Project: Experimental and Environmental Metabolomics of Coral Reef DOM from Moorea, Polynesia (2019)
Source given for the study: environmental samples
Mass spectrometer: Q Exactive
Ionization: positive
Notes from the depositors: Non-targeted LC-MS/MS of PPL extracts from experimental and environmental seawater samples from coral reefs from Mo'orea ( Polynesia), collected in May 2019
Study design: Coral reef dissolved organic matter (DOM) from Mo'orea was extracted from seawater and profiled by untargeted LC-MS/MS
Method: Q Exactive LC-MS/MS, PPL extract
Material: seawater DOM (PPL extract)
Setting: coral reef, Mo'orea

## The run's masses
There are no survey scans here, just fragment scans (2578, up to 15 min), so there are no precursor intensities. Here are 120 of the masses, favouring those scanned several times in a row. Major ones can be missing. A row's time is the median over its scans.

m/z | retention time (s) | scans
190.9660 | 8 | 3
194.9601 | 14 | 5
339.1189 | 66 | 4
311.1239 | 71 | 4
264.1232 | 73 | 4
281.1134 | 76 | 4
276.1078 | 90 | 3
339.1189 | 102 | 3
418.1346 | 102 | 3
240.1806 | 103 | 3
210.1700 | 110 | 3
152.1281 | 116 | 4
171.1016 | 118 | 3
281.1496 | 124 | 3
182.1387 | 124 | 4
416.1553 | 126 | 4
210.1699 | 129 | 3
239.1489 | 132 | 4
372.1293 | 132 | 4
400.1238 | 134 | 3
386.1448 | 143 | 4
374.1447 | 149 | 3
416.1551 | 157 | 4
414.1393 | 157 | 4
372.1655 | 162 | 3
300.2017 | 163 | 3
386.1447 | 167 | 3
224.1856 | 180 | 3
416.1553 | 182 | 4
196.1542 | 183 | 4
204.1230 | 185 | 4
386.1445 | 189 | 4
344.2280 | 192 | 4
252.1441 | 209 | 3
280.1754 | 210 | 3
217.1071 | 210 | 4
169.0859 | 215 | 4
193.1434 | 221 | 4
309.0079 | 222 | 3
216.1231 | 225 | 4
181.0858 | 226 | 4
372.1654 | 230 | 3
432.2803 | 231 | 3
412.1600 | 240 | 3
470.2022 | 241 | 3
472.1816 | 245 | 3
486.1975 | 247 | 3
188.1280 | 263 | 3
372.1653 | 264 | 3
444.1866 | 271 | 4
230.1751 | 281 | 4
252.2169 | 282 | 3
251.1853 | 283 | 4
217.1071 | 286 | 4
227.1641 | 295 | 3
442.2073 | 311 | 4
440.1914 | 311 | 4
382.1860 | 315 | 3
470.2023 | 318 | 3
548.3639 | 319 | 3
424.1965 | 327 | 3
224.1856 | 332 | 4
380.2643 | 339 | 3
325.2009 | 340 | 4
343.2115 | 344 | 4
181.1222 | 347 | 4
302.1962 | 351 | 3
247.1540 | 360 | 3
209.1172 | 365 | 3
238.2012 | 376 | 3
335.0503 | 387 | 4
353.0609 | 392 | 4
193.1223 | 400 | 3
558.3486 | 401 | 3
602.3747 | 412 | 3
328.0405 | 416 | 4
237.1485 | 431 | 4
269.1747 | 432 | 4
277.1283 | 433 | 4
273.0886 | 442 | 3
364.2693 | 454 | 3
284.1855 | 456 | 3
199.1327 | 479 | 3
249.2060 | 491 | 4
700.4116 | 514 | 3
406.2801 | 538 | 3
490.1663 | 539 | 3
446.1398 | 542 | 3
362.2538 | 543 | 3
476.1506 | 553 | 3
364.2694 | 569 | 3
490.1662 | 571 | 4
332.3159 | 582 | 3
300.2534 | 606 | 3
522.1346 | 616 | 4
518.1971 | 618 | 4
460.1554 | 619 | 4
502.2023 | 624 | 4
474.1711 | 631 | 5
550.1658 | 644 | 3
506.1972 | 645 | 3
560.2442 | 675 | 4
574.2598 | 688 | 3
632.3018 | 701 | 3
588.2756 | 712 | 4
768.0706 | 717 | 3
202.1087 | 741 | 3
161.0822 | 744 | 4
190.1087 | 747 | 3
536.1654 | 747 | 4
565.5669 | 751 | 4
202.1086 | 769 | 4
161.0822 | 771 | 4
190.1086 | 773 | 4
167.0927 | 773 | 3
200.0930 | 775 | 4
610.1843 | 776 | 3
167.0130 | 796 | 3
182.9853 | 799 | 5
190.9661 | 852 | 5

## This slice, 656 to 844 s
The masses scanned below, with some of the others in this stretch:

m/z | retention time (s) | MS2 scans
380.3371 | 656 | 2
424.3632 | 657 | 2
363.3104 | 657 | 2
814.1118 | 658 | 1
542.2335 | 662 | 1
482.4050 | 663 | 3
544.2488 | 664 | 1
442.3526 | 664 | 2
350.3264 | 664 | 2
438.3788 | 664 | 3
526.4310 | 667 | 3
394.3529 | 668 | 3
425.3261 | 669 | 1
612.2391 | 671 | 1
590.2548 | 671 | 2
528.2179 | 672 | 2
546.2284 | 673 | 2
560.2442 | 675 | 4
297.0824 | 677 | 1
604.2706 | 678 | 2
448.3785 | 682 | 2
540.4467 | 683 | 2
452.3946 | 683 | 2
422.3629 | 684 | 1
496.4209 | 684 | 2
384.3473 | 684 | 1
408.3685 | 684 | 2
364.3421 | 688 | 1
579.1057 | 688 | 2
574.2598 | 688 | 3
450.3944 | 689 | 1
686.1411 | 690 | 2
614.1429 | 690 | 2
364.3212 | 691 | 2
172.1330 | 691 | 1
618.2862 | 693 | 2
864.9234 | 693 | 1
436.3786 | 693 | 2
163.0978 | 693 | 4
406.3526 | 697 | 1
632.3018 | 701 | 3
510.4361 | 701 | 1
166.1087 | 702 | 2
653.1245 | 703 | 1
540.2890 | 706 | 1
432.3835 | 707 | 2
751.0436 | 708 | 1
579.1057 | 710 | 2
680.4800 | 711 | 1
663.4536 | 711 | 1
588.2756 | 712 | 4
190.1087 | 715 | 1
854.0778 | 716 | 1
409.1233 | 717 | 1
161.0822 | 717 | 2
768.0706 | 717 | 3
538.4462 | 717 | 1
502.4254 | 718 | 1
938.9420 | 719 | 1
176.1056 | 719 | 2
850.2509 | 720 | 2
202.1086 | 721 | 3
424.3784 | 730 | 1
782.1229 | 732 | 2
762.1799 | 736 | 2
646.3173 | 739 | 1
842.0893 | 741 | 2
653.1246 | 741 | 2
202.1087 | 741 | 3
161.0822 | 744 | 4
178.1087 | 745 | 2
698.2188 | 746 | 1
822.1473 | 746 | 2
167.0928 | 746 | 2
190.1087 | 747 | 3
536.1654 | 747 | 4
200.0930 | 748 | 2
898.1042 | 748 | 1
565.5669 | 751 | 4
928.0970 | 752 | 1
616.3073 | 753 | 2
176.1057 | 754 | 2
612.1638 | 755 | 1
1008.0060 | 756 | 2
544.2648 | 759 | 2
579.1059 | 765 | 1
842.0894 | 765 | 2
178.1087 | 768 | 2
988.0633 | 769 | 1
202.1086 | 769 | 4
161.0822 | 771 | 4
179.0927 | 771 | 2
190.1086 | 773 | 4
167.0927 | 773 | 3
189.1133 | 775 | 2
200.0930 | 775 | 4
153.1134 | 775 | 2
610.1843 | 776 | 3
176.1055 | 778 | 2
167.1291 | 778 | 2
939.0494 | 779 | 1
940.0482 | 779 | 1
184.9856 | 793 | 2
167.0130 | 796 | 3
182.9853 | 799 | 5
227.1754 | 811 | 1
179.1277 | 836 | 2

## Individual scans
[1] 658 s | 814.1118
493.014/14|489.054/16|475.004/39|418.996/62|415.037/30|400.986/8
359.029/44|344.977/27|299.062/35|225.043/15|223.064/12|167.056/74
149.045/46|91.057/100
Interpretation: Likely siloxane background ion.

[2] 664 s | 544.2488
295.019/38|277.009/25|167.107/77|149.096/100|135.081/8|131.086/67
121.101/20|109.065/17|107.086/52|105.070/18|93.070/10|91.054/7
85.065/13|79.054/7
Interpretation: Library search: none. Tentative formulas, best first: C26H43NO7PS+ 0.12. Low-mass fragments fit 167.107 C10H15O2+, 149.096 C10H13O+, 135.081 C9H11O+, 131.086 C10H11+, 121.101 C9H13+, 109.065 C7H9O+, 107.086 C8H11+, 105.070 C8H9+, 93.070 C7H9+, 91.054 C7H7+, 85.065 C5H9O+, 79.054 C6H7+.

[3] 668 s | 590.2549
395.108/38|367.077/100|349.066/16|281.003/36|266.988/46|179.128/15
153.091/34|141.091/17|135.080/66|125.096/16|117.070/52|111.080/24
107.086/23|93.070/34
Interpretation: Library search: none. Formula: undetermined. Low-mass fragments fit 153.091 C9H13O2+, 141.091 C8H13O2+, 135.080 C9H11O+, 125.096 C8H13O+, 117.070 C9H9+, 111.080 C7H11O+, 107.086 C8H11+, 93.070 C7H9+.

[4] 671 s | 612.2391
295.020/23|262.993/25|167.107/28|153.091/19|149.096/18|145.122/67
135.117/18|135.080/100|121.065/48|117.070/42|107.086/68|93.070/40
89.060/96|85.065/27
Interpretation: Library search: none. Formula: undetermined. Low-mass fragments fit 167.107 C10H15O2+, 153.091 C9H13O2+, 149.096 C10H13O+, 145.122 C8H17O2+, 135.117 C10H15+, 135.080 C9H11O+, 121.065 C8H9O+, 117.070 C9H9+, 107.086 C8H11+, 93.070 C7H9+, 89.060 C4H9O2+, 85.065 C5H9O+. Often a marker: 89.060 (polyethylene glycol unit); isomers are possible.

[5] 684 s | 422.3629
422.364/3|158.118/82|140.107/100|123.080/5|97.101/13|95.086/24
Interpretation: Likely formula C26H47NO3 ([M+H]+, ion C26H48NO3+).
Assigned peaks:
- 95.086 = C7H11+
- 97.101 = C7H13+
- 123.080 = C8H11O+
- 140.107 = C8H14NO+
- 158.118 = C8H16NO2+
- 422.364 = C26H48NO3+ (precursor)

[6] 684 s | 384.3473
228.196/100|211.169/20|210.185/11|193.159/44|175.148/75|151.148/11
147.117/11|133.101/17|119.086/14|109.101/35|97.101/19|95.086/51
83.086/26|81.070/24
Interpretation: Ion formula C23H46NO3+; adduct and structure open.
Assigned peaks:
- 81.070 = C6H9+
- 83.086 = C6H11+
- 95.086 = C7H11+
- 97.101 = C7H13+
- 109.101 = C8H13+
- 119.086 = C9H11+
- 133.101 = C10H13+
- 147.117 = C11H15+
- 151.148 = C11H19+
- 175.148 = C13H19+
- 193.159 = C13H21O+
- 210.185 = C13H24NO+
- 211.169 = C13H23O2+
- 228.196 = C13H26NO2+

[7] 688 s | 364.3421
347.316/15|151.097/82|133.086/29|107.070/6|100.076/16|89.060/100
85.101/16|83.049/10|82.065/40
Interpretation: Ion formula C20H46NO4+; adduct and structure open. Class: Organooxygen compounds.
Assigned peaks:
- 83.049 = C5H7O+
- 85.101 = C6H13+
- 107.070 = C4H11O3+
- 151.097 = C6H15O4+
- 347.316 = C20H43O4+ (NH3 lost)

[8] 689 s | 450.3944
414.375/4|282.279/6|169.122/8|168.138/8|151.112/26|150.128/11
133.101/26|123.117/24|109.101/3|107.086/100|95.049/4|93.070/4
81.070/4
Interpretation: Ion formula probably C28H52NO3+.
Assigned peaks:
- 81.070 = C6H9+
- 93.070 = C7H9+
- 95.049 = C6H7O+
- 107.086 = C8H11+
- 123.117 = C9H15+
- 133.101 = C10H13+
- 150.128 = C10H16N+
- 151.112 = C10H15O+
- 168.138 = C10H18NO+
- 169.122 = C10H17O2+
- 282.279 = C18H36NO+

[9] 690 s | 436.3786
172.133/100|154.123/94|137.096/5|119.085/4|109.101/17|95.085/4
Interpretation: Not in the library, but it fragments like FA 18:1 amide of gamma-aminobutyric acid offset by +68.0626 = +C5H8. So [M+H]+ of C27H49NO3. Treat the relationship as a lead only.
Assigned peaks:
- 95.085 = C7H11+
- 109.101 = C8H13+
- 137.096 = C9H13O+
- 154.123 = C9H16NO+
- 172.133 = C9H18NO2+

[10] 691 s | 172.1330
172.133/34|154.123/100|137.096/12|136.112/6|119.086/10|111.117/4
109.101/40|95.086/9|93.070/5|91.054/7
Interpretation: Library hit: gabapentin; C9H17NO2; [M+H]+; NCC1(CC(=O)O)CCCCC1. (Organic acids and derivatives > Carboxylic acids and derivatives).
Assigned peaks:
- 91.054 = C7H7+
- 93.070 = C7H9+
- 95.086 = C7H11+ (C2H7NO2 lost)
- 109.101 = C8H13+ (CH5NO2 lost)
- 119.086 = C9H11+ (2 H2O + NH3 lost)
- 136.112 = C9H14N+ (2 H2O lost)
- 137.096 = C9H13O+ (H2O + NH3 lost)
- 154.123 = C9H16NO+ (H2O lost)
- 172.133 = C9H18NO2+ (precursor)

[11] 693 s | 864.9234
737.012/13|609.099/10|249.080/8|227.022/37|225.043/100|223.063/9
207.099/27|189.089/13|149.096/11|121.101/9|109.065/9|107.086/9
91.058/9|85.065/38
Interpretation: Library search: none. Formula: undetermined. Low-mass fragments fit 149.096 C10H13O+, 121.101 C9H13+, 109.065 C7H9O+, 107.086 C8H11+, 85.065 C5H9O+.

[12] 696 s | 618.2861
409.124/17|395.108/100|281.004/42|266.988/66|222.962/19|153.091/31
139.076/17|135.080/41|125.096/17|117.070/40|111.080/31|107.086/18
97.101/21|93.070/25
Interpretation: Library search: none. Formula: undetermined. Low-mass fragments fit 153.091 C9H13O2+, 139.076 C8H11O2+, 135.080 C9H11O+, 125.096 C8H13O+, 117.070 C9H9+, 111.080 C7H11O+, 107.086 C8H11+, 97.101 C7H13+, 93.070 C7H9+.

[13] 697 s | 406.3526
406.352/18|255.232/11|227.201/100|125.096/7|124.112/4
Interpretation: Ion formula probably C22H48NO5+. This scan alone may not settle the call. Some main peaks are unassigned, so the spectrum may be mixed.

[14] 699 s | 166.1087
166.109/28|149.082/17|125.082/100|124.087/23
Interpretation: Ion formula C7H12N5+; adduct and structure open.
Assigned peaks:
- 124.087 = C6H10N3+ (CH2N2 lost)
- 125.082 = C5H9N4+ (C2H3N lost)
- 149.082 = C7H9N4+ (NH3 lost)
- 166.109 = C7H12N5+ (precursor)

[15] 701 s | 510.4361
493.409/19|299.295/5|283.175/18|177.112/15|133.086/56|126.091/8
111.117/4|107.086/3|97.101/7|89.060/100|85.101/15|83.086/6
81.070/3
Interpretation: Likely formula C27H56O7 ([M+NH4]+, ion C27H60NO7+). Class: Organooxygen compounds.
Chance of each structure for C27H56O7 [M+NH4]+:
- CCCCCCCCCCCCCCCOCCOCCOCCOCCOCCOCCO, p=0.50
- other, p=0.50
Assigned peaks:
- 83.086 = C6H11+
- 85.101 = C6H13+
- 97.101 = C7H13+
- 283.175 = C12H27O7+
- 493.409 = C27H57O7+ (NH3 lost)

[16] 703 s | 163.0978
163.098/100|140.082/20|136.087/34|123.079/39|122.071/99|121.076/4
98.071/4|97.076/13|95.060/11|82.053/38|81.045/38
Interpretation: Ion formula C8H11N4+; adduct and structure open.
Assigned peaks:
- 81.045 = C4H5N2+ (C4H6N2 lost)
- 95.060 = C5H7N2+ (C3H4N2 lost)
- 97.076 = C5H9N2+ (C3H2N2 lost)
- 122.071 = C6H8N3+ (C2H3N lost)
- 123.079 = C6H9N3+•
- 136.087 = C7H10N3+ (HCN lost)
- 163.098 = C8H11N4+ (precursor)

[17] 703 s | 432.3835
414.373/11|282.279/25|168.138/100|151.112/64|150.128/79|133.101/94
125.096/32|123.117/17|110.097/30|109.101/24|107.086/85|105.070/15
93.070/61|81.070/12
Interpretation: Ion formula C28H50NO2+; adduct and structure open.
Assigned peaks:
- 81.070 = C6H9+
- 93.070 = C7H9+
- 105.070 = C8H9+
- 107.086 = C8H11+
- 109.101 = C8H13+
- 110.097 = C7H12N+
- 123.117 = C9H15+
- 125.096 = C8H13O+
- 133.101 = C10H13+
- 150.128 = C10H16N+
- 151.112 = C10H15O+
- 168.138 = C10H18NO+
- 282.279 = C18H36NO+
- 414.373 = C28H48NO+ (H2O lost)

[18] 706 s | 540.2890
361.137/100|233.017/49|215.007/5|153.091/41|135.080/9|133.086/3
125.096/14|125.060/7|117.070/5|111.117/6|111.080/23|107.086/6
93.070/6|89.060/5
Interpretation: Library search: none. Formula: undetermined. Low-mass fragments fit 153.091 C9H13O2+, 135.080 C9H11O+, 125.096 C8H13O+, 125.060 C7H9O2+, 111.117 C8H15+, 111.080 C7H11O+, 107.086 C8H11+, 93.070 C7H9+, 89.060 C4H9O2+.

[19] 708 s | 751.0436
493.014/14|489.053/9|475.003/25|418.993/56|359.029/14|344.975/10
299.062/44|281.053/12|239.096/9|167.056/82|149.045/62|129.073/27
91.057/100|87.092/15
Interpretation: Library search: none. Formula: undetermined. Low-mass fragments fit 87.092 C4H11N2+.

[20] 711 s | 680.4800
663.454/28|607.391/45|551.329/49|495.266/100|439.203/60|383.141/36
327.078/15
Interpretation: Likely Tris(2,4-di-tert-butylphenyl)phosphate, CC(C)(C)c1ccc(OP(=O)(Oc2ccc(C(C)(C)C)cc2C(C)(C)C)Oc2ccc(C(C)(C)C)cc2C(C)(C)C)c(C(C)(C)C)c1 (C42H63O4P, [M+NH4]+). Class: Organic phosphoric acids and derivatives.
Chance of each structure for C42H63O4P [M+NH4]+:
- Tris(2,4-di-tert-butylphenyl)phosphate, CC(C)(C)c1ccc(OP(=O)(Oc2ccc(C(C)(C)C)cc2C(C)(C)C)Oc2ccc(C(C)(C)C)cc2C(C)(C)C)c(C(C)(C)C)c1, p=0.84
- other, p=0.16
Assigned peaks:
- 327.078 = C18H16O4P+
- 383.141 = C22H24O4P+
- 439.203 = C26H32O4P+
- 495.266 = C30H40O4P+
- 551.329 = C34H48O4P+
- 607.391 = C38H56O4P+ (C4H11N lost)
- 663.454 = C42H64O4P+ (NH3 lost)

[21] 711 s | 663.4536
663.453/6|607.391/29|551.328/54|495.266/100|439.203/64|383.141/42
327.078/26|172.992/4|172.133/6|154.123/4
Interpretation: Comes out with scan 20, and together they fit one molecule, C42H63O4P, as [M+NH4]+ there and [M+H]+ here. [M+H]+ of C42H63O4P. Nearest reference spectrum Tris(2,4-di-tert-butylphenyl)phosphate, CC(C)(C)c1ccc(OP(=O)(Oc2ccc(C(C)(C)C)cc2C(C)(C)C)Oc2ccc(C(C)(C)C)cc2C(C)(C)C)c(C(C)(C)C)c1; the fit is partial, so an isomer is as likely. (Organic phosphoric acids and derivatives).
Assigned peaks:
- 383.141 = C22H24O4P+
- 439.203 = C26H32O4P+
- 495.266 = C30H40O4P+
- 551.328 = C34H48O4P+
- 607.391 = C38H56O4P+ (C4H8 lost)
- 663.453 = C42H64O4P+ (precursor)

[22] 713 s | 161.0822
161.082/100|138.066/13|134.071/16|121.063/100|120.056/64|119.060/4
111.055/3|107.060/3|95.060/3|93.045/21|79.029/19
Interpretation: Ion formula C8H9N4+; adduct and structure open.
Assigned peaks:
- 79.029 = C4H3N2+ (C4H6N2 lost)
- 93.045 = C5H5N2+ (C3H4N2 lost)
- 120.056 = C6H6N3+ (C2H3N lost)
- 121.063 = C6H7N3+•
- 134.071 = C7H8N3+ (HCN lost)
- 161.082 = C8H9N4+ (precursor)

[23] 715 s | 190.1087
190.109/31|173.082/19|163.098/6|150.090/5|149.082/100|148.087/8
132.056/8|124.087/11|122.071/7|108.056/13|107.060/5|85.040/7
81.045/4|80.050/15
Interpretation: Ion formula C9H12N5+; adduct and structure open.
Assigned peaks:
- 80.050 = C5H6N+
- 81.045 = C4H5N2+
- 107.060 = C6H7N2+ (C3H5N3 lost)
- 108.056 = C5H6N3+ (C4H6N2 lost)
- 122.071 = C6H8N3+ (C3H4N2 lost)
- 124.087 = C6H10N3+ (C3H2N2 lost)
- 132.056 = C7H6N3+ (C2H6N2 lost)
- 148.087 = C8H10N3+ (CH2N2 lost)
- 149.082 = C7H9N4+ (C2H3N lost)
- 163.098 = C8H11N4+ (HCN lost)
- 173.082 = C9H9N4+ (NH3 lost)
- 190.109 = C9H12N5+ (precursor)

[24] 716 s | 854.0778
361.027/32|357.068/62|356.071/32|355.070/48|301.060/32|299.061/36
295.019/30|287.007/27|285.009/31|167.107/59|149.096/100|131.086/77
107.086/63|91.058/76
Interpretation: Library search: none. Formula: undetermined. Low-mass fragments fit 167.107 C10H15O2+, 149.096 C10H13O+, 131.086 C10H11+, 107.086 C8H11+.

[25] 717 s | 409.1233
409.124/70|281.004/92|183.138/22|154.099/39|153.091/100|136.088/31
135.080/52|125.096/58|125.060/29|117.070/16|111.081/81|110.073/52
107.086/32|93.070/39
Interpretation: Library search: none. Tentative formulas, best first: C18H21N2O9+ 0.09. Low-mass fragments fit 153.091 C9H13O2+, 135.080 C9H11O+, 125.096 C8H13O+, 125.060 C7H9O2+, 117.070 C9H9+, 111.081 C7H11O+, 107.086 C8H11+, 93.070 C7H9+.

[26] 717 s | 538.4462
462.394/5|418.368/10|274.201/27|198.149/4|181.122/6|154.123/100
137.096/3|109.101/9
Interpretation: Ion formula C32H60NO5+; adduct and structure open.
Assigned peaks:
- 109.101 = C8H13+
- 154.123 = C9H16NO+
- 181.122 = C11H17O2+
- 274.201 = C14H28NO4+
- 418.368 = C27H48NO2+
- 462.394 = C29H52NO3+ (C3H8O2 lost)

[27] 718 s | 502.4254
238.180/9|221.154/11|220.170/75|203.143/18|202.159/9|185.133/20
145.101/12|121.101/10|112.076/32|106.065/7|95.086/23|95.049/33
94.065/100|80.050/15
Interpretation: Ion formula C32H56NO3+; adduct and structure open.
Assigned peaks:
- 80.050 = C5H6N+
- 94.065 = C6H8N+
- 95.049 = C6H7O+
- 95.086 = C7H11+
- 106.065 = C7H8N+
- 112.076 = C6H10NO+
- 121.101 = C9H13+
- 145.101 = C11H13+
- 185.133 = C14H17+
- 202.159 = C14H20N+
- 203.143 = C14H19O+
- 220.170 = C14H22NO+
- 221.154 = C14H21O2+
- 238.180 = C14H24NO2+

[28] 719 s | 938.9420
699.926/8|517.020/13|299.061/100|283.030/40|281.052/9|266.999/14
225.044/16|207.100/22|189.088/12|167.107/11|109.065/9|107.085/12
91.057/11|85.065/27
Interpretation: Likely siloxane background ion.

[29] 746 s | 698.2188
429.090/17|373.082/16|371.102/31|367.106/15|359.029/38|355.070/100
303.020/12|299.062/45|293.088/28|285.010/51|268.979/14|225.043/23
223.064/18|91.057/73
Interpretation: Likely siloxane background ion.

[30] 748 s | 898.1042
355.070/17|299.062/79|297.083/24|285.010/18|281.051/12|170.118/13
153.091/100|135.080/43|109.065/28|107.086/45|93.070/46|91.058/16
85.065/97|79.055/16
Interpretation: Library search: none. Formula: undetermined. Low-mass fragments fit 170.118 C9H16NO2+, 153.091 C9H13O2+, 135.080 C9H11O+, 109.065 C7H9O+, 107.086 C8H11+, 93.070 C7H9+, 85.065 C5H9O+, 79.055 C6H7+.

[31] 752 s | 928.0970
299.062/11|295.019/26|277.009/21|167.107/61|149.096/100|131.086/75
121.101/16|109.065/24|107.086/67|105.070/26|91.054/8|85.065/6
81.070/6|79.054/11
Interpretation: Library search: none. Formula: undetermined. Low-mass fragments fit 167.107 C10H15O2+, 149.096 C10H13O+, 131.086 C10H11+, 121.101 C9H13+, 109.065 C7H9O+, 107.086 C8H11+, 105.070 C8H9+, 85.065 C5H9O+, 81.070 C6H9+, 79.054 C6H7+.

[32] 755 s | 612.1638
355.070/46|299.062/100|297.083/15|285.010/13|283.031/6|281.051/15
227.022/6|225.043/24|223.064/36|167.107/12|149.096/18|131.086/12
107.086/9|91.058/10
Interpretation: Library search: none. Formula: undetermined. Low-mass fragments fit 167.107 C10H15O2+, 149.096 C10H13O+, 131.086 C10H11+, 107.086 C8H11+.

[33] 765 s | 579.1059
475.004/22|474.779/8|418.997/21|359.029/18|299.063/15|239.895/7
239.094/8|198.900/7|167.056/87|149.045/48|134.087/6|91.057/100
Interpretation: Likely siloxane background ion.

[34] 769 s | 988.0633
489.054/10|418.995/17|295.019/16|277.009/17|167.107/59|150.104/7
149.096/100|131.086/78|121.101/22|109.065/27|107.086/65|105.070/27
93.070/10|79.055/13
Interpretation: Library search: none. Formula: undetermined. Low-mass fragments fit 167.107 C10H15O2+, 149.096 C10H13O+, 131.086 C10H11+, 121.101 C9H13+, 109.065 C7H9O+, 107.086 C8H11+, 105.070 C8H9+, 93.070 C7H9+, 79.055 C6H7+.

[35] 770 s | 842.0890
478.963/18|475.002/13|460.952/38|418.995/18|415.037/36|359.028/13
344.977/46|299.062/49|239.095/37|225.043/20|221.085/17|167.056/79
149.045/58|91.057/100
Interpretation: Likely siloxane background ion.

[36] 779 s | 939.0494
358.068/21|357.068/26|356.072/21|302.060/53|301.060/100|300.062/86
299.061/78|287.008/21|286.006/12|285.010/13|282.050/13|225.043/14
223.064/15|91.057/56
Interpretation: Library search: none. Formula: undetermined.

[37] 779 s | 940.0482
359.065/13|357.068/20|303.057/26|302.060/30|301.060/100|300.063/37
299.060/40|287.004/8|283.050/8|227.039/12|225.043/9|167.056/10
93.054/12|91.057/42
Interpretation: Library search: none. Formula: undetermined. Low-mass fragments fit 93.054 C3H9O3+.

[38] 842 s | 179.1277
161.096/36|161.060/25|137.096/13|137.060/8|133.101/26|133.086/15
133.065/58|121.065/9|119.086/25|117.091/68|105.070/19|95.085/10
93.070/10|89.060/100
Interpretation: Tentatively 2-[2-(2-Ethoxyethoxy)ethoxy]ethanol, CCOCCOCCOCCO or a related isomer (C8H18O4, [M+H]+).

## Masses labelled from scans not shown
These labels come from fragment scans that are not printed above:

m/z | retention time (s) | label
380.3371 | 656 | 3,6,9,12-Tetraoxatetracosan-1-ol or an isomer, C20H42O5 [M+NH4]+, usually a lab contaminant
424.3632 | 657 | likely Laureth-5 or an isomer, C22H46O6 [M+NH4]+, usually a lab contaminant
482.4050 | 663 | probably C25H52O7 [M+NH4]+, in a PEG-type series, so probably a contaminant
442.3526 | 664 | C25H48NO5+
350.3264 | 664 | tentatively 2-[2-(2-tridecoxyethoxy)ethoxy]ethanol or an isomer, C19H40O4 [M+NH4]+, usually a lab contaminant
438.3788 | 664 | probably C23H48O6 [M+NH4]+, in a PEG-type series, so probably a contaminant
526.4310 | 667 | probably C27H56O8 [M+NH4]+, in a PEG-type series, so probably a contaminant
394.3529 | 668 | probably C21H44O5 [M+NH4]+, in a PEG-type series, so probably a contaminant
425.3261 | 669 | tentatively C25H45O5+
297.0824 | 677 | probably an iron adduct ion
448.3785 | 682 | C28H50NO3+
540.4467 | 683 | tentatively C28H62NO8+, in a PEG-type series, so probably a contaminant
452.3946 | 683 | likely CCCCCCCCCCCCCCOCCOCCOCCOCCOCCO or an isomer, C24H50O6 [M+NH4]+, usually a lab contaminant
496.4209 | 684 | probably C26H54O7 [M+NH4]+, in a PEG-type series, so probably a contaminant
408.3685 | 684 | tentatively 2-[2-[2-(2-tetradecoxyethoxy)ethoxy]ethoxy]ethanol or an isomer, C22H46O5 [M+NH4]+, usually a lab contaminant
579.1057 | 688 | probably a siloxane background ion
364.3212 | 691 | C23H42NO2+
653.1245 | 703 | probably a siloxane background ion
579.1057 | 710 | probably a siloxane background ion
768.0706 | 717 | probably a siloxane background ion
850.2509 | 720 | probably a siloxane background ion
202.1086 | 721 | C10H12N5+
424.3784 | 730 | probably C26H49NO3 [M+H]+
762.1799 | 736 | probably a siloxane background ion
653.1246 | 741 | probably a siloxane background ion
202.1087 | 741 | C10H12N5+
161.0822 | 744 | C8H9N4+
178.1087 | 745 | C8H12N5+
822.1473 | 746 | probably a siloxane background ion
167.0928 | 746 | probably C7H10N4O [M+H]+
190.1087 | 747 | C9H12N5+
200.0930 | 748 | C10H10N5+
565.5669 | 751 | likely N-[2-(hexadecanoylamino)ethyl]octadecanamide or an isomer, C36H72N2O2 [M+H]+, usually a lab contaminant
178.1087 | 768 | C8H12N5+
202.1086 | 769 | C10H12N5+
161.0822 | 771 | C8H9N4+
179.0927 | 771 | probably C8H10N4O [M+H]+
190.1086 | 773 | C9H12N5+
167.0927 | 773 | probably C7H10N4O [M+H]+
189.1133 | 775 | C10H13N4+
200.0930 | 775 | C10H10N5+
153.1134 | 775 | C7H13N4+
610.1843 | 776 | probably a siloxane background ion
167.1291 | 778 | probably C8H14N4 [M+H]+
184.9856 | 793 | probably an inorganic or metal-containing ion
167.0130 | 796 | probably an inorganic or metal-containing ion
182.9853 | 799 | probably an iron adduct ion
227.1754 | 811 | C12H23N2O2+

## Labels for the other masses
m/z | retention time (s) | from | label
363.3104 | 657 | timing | probably [M+H]+ of the molecule that gives 380.3371 (3,6,9,12-Tetraoxatetracosan-1-ol or an isomer), usually a lab contaminant
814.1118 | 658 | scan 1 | probably a siloxane background ion
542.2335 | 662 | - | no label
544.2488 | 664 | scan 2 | no label
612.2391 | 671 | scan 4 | no label
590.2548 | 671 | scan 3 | no label
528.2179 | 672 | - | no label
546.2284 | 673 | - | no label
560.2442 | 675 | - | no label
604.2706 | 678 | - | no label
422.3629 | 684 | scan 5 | probably C26H47NO3 [M+H]+
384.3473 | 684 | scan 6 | C23H46NO3+
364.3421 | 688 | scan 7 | C20H46NO4+, in a PEG-type series, so probably a contaminant
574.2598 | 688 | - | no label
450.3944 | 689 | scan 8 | tentatively C28H52NO3+
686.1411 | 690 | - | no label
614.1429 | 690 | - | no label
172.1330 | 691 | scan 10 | putatively gabapentin, C9H17NO2 [M+H]+
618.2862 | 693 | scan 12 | no label
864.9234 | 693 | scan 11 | no label
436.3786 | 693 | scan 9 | probably C27H49NO3 [M+H]+
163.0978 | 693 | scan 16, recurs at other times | C8H11N4+ (perhaps background, or a peak's tail)
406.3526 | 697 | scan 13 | tentatively C22H48NO5+ (the spectrum may be mixed)
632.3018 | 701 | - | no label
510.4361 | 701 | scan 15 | probably C27H56O7 [M+NH4]+
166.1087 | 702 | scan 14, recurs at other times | C7H12N5+ (perhaps background, or a peak's tail)
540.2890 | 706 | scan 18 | no label
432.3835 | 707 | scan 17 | C28H50NO2+
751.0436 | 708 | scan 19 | no label
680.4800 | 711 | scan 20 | likely Tris(2,4-di-tert-butylphenyl)phosphate, C42H63O4P [M+NH4]+, usually a lab contaminant
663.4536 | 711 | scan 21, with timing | probably [M+H]+ of the molecule that gives 680.4800 (likely Tris(2,4-di-tert-butylphenyl)phosphate), usually a lab contaminant
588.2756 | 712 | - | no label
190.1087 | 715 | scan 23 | C9H12N5+
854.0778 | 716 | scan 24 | no label
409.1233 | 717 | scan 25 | no label
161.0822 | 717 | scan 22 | C8H9N4+
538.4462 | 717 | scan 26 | C32H60NO5+
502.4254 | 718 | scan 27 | C32H56NO3+
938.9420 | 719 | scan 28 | probably a siloxane background ion
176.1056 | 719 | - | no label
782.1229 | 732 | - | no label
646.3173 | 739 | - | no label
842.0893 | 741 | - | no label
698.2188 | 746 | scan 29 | probably a siloxane background ion
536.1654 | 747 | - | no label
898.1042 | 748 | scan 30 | no label
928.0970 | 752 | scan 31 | no label
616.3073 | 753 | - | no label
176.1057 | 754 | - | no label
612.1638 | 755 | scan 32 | no label
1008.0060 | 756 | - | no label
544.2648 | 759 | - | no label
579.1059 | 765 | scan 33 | probably a siloxane background ion
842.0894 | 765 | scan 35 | probably a siloxane background ion
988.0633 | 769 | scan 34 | no label
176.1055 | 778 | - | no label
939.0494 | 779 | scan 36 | no label
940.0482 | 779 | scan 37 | no label
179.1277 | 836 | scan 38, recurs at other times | tentatively 2-[2-(2-Ethoxyethoxy)ethoxy]ethanol or an isomer, C8H18O4 [M+H]+, usually a lab contaminant (perhaps background, or a peak's tail)

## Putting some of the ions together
- At 656 s, 2 masses probably come from one molecule, 3,6,9,12-Tetraoxatetracosan-1-ol or an isomer (C20H42O5), usually a lab contaminant: 380.3371 [M+NH4]+ and 363.3104 [M+H]+.
- At 711 s, 2 masses probably come from one molecule, likely Tris(2,4-di-tert-butylphenyl)phosphate (C42H63O4P), usually a lab contaminant: 680.4800 [M+NH4]+ and 663.4536 [M+H]+.